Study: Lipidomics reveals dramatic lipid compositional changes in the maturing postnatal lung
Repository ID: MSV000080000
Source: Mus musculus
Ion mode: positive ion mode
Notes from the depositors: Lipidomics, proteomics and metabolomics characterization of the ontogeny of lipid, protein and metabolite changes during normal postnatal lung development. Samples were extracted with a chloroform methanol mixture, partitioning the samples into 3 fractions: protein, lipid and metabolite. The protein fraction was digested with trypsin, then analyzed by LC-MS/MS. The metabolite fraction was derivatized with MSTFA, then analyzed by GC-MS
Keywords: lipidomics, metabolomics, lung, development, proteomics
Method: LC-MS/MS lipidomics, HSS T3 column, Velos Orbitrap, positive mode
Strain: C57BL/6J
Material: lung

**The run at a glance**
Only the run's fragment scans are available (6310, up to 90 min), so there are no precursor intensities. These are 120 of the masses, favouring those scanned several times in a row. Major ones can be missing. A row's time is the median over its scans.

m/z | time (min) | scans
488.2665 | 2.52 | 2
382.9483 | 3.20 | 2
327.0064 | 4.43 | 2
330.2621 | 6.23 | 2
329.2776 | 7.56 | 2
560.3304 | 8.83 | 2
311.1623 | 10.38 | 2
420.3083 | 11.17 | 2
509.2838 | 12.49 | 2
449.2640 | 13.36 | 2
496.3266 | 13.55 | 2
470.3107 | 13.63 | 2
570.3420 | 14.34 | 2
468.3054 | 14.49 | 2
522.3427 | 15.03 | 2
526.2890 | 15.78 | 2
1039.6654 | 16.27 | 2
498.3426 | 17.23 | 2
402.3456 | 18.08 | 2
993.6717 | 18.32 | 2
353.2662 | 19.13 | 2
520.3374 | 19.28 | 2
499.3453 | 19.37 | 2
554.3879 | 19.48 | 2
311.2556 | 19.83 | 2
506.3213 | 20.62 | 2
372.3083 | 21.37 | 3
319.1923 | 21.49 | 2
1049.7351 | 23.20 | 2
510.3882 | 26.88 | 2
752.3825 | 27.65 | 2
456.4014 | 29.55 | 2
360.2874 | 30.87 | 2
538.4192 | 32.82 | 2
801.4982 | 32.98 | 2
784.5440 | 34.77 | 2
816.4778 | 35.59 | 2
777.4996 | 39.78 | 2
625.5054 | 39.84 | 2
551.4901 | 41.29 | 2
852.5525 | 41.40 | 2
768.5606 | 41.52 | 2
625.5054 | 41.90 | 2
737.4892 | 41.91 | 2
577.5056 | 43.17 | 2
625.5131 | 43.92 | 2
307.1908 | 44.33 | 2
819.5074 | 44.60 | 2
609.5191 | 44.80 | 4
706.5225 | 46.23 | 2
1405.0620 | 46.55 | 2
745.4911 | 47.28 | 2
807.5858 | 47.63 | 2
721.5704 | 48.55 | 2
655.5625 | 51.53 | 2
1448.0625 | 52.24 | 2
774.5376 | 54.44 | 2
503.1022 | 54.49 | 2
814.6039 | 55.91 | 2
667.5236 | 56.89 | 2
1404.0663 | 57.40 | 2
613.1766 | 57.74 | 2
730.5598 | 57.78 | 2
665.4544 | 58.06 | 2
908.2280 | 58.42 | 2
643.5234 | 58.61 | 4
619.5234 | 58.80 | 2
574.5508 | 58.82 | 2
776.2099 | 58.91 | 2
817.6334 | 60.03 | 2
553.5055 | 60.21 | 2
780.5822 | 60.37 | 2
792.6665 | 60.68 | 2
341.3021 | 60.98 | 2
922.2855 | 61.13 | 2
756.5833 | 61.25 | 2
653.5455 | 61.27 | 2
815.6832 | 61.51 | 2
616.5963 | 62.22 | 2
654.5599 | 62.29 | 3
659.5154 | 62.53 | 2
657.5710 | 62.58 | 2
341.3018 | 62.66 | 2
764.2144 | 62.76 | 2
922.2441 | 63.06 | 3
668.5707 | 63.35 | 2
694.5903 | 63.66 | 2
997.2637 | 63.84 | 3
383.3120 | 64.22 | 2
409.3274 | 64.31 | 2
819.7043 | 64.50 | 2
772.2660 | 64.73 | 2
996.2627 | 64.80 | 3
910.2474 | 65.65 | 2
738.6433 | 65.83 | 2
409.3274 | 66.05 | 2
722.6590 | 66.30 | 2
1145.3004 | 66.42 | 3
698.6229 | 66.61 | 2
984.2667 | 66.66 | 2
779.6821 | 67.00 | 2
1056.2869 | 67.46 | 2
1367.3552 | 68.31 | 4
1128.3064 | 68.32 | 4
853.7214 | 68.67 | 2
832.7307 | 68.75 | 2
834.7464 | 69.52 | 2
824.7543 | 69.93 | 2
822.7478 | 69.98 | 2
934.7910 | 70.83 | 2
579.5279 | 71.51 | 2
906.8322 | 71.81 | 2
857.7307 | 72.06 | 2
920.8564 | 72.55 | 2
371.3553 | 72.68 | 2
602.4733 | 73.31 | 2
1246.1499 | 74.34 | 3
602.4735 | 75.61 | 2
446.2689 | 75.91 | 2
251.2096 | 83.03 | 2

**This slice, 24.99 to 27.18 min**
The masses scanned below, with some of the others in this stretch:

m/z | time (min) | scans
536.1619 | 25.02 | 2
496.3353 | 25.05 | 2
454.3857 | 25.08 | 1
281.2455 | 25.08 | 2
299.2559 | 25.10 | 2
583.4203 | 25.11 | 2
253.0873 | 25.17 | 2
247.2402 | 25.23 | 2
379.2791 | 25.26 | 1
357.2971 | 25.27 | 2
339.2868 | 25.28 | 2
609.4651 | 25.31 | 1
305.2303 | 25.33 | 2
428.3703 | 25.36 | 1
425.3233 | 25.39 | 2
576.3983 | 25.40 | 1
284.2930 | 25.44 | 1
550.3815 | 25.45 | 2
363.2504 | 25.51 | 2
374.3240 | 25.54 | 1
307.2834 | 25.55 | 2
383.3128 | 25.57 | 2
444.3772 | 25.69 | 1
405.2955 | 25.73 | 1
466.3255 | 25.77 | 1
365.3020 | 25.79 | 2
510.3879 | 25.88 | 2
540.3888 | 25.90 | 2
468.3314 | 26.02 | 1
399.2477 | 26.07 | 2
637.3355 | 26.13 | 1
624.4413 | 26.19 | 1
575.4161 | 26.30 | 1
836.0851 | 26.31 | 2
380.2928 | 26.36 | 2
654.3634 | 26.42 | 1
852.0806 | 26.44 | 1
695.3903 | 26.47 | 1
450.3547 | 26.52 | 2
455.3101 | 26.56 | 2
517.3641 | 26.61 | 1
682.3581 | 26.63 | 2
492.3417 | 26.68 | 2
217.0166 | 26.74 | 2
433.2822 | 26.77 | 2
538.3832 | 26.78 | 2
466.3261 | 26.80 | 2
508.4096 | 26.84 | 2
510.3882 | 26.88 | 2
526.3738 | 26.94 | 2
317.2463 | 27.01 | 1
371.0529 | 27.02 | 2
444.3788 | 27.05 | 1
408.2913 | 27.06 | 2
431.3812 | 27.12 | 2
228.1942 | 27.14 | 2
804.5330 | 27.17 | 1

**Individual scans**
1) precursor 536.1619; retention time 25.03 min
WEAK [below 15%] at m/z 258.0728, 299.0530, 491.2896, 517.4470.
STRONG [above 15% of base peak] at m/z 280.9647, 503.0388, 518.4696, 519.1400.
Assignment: Reads as siloxane background ion. A better scan would help confirm this. Confidence 0.93.

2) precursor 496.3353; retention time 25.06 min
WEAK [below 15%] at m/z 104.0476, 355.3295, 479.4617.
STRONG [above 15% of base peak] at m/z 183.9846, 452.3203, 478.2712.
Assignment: Composition C24H51NO7P+; not identified further. A better scan would help confirm this. Some main peaks are unassigned, so the spectrum may be mixed.

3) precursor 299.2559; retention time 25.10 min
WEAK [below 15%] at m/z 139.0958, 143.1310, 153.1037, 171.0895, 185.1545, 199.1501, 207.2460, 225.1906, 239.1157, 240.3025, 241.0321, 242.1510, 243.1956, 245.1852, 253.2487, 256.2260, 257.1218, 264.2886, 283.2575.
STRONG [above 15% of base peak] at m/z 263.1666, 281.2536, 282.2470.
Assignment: Ion formula probably C18H35O3+. A better scan would help confirm this. Some main peaks are unassigned, so the spectrum may be mixed.

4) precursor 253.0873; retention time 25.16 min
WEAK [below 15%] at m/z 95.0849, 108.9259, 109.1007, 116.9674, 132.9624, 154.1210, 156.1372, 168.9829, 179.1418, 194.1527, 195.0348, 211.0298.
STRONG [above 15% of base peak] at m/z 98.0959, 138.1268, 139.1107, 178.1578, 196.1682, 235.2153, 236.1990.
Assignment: No annotation.

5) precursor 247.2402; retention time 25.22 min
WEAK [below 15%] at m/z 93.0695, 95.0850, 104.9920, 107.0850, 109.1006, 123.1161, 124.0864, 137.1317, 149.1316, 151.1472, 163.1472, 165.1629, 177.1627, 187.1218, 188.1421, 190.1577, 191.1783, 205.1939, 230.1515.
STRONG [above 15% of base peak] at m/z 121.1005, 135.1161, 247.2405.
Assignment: Composition C18H31+; not identified further. Confidence 1.00.
Peak assignments: 93.0695 = C7H9+ (loss of C11H22) | 95.0850 = C7H11+ (loss of C11H20) | 107.0850 = C8H11+ (loss of C10H20) | 109.1006 = C8H13+ (loss of C10H18) | 121.1005 = C9H13+ (loss of C9H18) | 123.1161 = C9H15+ (loss of C9H16) | 135.1161 = C10H15+ (loss of C8H16) | 137.1317 = C10H17+ (loss of C8H14) | 149.1316 = C11H17+ (loss of C7H14) | 151.1472 = C11H19+ (loss of C7H12) | 163.1472 = C12H19+ (loss of C6H12) | 165.1629 = C12H21+ (loss of C6H10) | 177.1627 = C13H21+ (loss of C5H10) | 191.1783 = C14H23+ (loss of C4H8) | 205.1939 = C15H25+ (loss of C3H6) | 247.2405 = precursor

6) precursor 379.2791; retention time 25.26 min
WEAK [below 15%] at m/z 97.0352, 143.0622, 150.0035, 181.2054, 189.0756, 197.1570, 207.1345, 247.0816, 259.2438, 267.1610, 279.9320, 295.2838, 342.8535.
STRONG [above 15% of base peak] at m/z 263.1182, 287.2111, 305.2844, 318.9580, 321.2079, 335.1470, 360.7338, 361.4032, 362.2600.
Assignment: Composition C21H40NaO4+; not identified further. This ion alone may not settle the call.

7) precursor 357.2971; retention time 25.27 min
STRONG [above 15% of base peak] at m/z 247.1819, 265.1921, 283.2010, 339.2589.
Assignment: Composition C21H41O4+; not identified further. A better scan would help confirm this. Some main peaks are unassigned, so the spectrum may be mixed.

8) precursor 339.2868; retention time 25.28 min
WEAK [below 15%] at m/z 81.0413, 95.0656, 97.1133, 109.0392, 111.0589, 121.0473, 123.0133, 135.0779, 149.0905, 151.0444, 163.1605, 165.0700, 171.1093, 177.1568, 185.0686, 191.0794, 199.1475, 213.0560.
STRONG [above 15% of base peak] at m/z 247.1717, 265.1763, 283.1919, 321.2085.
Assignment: Composition C21H39O3+; not identified further. A better scan would help confirm this. Some main peaks are unassigned, so the spectrum may be mixed.

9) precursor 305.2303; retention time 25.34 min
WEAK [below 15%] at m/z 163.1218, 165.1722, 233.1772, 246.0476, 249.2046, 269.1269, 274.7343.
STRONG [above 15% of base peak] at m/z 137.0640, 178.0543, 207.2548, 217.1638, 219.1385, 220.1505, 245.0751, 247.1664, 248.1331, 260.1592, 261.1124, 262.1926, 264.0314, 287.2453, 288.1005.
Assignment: Neutral losses: H3PO4 to 207.2548.

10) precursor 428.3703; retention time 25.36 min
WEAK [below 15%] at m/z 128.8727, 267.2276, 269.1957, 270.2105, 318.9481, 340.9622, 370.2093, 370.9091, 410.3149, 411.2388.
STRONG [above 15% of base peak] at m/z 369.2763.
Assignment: Ion formula probably C25H50NO4+. Some main peaks are unassigned, so the spectrum may be mixed.

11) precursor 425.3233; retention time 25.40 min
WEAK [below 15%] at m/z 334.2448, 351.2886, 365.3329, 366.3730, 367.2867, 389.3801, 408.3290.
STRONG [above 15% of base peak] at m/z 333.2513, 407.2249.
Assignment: Composition C25H45O5+; not identified further. A better scan would help confirm this. Some main peaks are unassigned, so the spectrum may be mixed.

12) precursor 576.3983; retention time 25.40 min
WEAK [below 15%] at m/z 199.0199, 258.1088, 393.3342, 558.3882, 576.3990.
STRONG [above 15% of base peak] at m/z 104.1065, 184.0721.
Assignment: [M+H]+ of LPC 22:2, C30H58NO7P (rule-based lipid annotation).
Peak assignments: 104.1065 = C5H14NO+ | 184.0721 = C5H15NO4P+ | 558.3882 = C30H57NO6P+ (loss of H2O) | 576.3990 = precursor

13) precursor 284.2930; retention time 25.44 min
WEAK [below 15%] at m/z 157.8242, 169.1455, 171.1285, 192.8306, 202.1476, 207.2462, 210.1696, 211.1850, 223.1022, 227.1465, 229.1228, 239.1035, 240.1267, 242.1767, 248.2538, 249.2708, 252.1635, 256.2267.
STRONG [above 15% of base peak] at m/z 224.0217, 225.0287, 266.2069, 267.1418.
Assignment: Ion formula probably C18H38NO+. Some main peaks are unassigned, so the spectrum may be mixed.

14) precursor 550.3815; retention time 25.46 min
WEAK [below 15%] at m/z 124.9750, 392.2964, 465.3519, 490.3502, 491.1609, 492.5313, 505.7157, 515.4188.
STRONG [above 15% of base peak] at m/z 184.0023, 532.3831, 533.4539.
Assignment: Ion formula probably C28H57NO7P+. Some main peaks are unassigned, so the spectrum may be mixed.

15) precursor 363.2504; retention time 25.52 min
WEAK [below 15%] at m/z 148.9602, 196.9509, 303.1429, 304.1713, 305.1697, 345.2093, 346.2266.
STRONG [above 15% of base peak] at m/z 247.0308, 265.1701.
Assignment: Composition C22H35O4+; not identified further. A better scan would help confirm this. Some main peaks are unassigned, so the spectrum may be mixed.

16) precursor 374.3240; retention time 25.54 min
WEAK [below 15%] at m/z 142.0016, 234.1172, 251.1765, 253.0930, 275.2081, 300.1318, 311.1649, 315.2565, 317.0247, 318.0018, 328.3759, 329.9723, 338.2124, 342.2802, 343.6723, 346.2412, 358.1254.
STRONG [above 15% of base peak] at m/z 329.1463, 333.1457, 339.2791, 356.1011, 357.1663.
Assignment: Ion formula probably C21H44NO4+. A better scan would help confirm this. Some main peaks are unassigned, so the spectrum may be mixed.

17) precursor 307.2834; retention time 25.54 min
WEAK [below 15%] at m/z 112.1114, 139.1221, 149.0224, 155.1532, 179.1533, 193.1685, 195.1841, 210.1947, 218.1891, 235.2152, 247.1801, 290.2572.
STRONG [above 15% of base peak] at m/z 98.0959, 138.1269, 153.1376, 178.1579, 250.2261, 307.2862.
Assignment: C18H35N4+; most likely C18H34N4 as [M+H]+. No structure assigned. Confidence 0.99.
Peak assignments: 98.0959 = C6H12N+ | 138.1269 = C9H16N+ (loss of C9H19N3) | 139.1221 = C8H15N2+ (loss of C10H20N2) | 153.1376 = C9H17N2+ (loss of C9H18N2) | 155.1532 = C9H19N2+ (loss of C9H16N2) | 178.1579 = C12H20N+ (loss of C6H15N3) | 179.1533 = C11H19N2+ (loss of C7H16N2) | 193.1685 = C12H21N2+ (loss of C6H14N2) | 195.1841 = C12H23N2+ (loss of C6H12N2) | 210.1947 = C12H24N3+ (loss of C6H11N) | 218.1891 = C15H24N+ (loss of C3H11N3) | 235.2152 = C15H27N2+ (loss of C3H8N2) | 250.2261 = C15H28N3+ (loss of C3H7N) | 290.2572 = C18H32N3+ (loss of NH3) | 307.2862 = precursor
Ranked candidates for C18H34N4 [M+H]+: CC1(C)CC(=NN=C2CC(C)(C)NC(C)(C)C2)CC(C)(C)N1, p=0.22 | CCC1CC(=NN=C2CC(C)(C)NC(C)(C)C2)CC(C)(C)N1, p=0.09 | other, p=0.69

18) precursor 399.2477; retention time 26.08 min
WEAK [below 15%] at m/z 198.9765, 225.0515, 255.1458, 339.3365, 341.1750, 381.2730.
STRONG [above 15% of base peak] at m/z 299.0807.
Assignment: Composition C18H40O7P+; not identified further. A better scan would help confirm this. Some main peaks are unassigned, so the spectrum may be mixed.

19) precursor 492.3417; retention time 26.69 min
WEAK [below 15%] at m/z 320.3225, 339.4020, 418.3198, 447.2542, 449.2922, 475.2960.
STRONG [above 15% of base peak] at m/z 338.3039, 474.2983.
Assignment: Composition C25H51NO6P+; not identified further. A better scan would help confirm this. Some main peaks are unassigned, so the spectrum may be mixed.

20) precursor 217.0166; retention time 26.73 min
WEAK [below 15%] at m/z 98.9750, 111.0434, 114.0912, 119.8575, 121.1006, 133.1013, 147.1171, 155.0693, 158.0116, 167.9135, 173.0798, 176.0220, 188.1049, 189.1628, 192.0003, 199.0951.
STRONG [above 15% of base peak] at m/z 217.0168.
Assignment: Small ions: 111.0434 C6H7O2+.

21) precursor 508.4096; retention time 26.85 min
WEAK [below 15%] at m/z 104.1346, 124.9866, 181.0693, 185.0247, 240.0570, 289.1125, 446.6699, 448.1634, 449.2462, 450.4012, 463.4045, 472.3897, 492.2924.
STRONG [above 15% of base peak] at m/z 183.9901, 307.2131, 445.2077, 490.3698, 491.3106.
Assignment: Composition C27H59NO5P+; not identified further. A better scan would help confirm this. Some main peaks are unassigned, so the spectrum may be mixed.

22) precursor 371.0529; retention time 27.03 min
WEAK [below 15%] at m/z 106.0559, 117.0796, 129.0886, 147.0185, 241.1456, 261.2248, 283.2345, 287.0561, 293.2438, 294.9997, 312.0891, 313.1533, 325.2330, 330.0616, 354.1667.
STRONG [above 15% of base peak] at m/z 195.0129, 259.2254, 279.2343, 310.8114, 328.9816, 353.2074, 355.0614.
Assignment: Reads as metal adduct ion. A better scan would help confirm this. Confidence 0.76.

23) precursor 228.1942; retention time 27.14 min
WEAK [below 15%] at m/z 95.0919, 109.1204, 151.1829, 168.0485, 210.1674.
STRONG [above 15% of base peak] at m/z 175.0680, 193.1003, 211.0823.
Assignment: Composition C13H26NO2+; not identified further. A better scan would help confirm this. Some main peaks are unassigned, so the spectrum may be mixed.

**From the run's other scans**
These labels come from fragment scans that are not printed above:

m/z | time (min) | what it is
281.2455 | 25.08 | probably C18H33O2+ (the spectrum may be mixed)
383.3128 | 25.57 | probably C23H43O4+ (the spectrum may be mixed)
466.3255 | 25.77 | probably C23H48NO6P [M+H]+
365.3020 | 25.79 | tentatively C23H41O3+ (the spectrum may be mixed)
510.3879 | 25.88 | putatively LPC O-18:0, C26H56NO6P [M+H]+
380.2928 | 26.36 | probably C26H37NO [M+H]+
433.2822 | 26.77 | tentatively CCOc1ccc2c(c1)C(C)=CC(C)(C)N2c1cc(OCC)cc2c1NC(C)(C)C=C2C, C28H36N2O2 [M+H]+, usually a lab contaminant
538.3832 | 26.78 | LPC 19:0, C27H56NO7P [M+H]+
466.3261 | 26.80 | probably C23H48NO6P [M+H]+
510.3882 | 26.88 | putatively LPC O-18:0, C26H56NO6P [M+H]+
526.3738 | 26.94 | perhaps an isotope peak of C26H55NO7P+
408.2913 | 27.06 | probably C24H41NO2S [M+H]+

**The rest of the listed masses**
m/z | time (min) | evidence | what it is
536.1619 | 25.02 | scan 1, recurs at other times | probably a siloxane background ion (perhaps background, or a peak's tail)
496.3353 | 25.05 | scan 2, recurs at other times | probably C24H51NO7P+ (the spectrum may be mixed) (perhaps background, or a peak's tail)
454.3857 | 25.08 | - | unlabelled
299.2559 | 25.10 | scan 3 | tentatively C18H35O3+ (the spectrum may be mixed)
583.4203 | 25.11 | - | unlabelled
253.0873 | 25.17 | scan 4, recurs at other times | unlabelled (perhaps background, or a peak's tail)
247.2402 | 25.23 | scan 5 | C18H31+
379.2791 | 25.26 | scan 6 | probably C21H40NaO4+
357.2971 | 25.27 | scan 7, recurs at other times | probably C21H41O4+ (the spectrum may be mixed) (perhaps background, or a peak's tail)
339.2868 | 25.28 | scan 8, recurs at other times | probably C21H39O3+ (the spectrum may be mixed) (perhaps background, or a peak's tail)
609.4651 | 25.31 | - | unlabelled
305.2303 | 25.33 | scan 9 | unlabelled
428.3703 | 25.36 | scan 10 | tentatively C25H50NO4+ (the spectrum may be mixed)
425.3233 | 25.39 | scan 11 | probably C25H45O5+ (the spectrum may be mixed)
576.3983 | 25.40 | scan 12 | LPC 22:2, C30H58NO7P [M+H]+
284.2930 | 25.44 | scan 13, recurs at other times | tentatively C18H38NO+ (the spectrum may be mixed) (perhaps background, or a peak's tail)
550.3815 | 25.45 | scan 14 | tentatively C28H57NO7P+ (the spectrum may be mixed)
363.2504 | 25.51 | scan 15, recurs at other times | probably C22H35O4+ (the spectrum may be mixed) (perhaps background, or a peak's tail)
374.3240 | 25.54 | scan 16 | tentatively C21H44NO4+ (the spectrum may be mixed)
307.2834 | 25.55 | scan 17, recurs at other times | probably C18H34N4 [M+H]+ (perhaps background, or a peak's tail)
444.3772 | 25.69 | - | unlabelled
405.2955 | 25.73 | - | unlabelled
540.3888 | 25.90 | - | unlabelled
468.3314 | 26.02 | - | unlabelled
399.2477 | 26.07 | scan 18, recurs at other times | probably C18H40O7P+ (the spectrum may be mixed) (perhaps background, or a peak's tail)
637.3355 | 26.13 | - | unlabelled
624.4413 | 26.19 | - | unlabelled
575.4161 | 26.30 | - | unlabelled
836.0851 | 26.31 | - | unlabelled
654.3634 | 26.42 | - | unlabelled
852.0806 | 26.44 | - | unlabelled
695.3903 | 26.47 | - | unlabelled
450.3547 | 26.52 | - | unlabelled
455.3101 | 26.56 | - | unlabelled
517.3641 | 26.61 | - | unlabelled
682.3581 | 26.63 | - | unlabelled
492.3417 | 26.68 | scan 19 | probably C25H51NO6P+ (the spectrum may be mixed)
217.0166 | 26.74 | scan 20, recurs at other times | unlabelled (perhaps background, or a peak's tail)
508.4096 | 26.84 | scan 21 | probably C27H59NO5P+ (the spectrum may be mixed)
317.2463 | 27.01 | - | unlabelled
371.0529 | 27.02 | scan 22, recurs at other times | probably a metal adduct ion (perhaps background, or a peak's tail)
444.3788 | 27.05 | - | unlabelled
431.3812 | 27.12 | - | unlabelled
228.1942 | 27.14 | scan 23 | probably C13H26NO2+ (the spectrum may be mixed)
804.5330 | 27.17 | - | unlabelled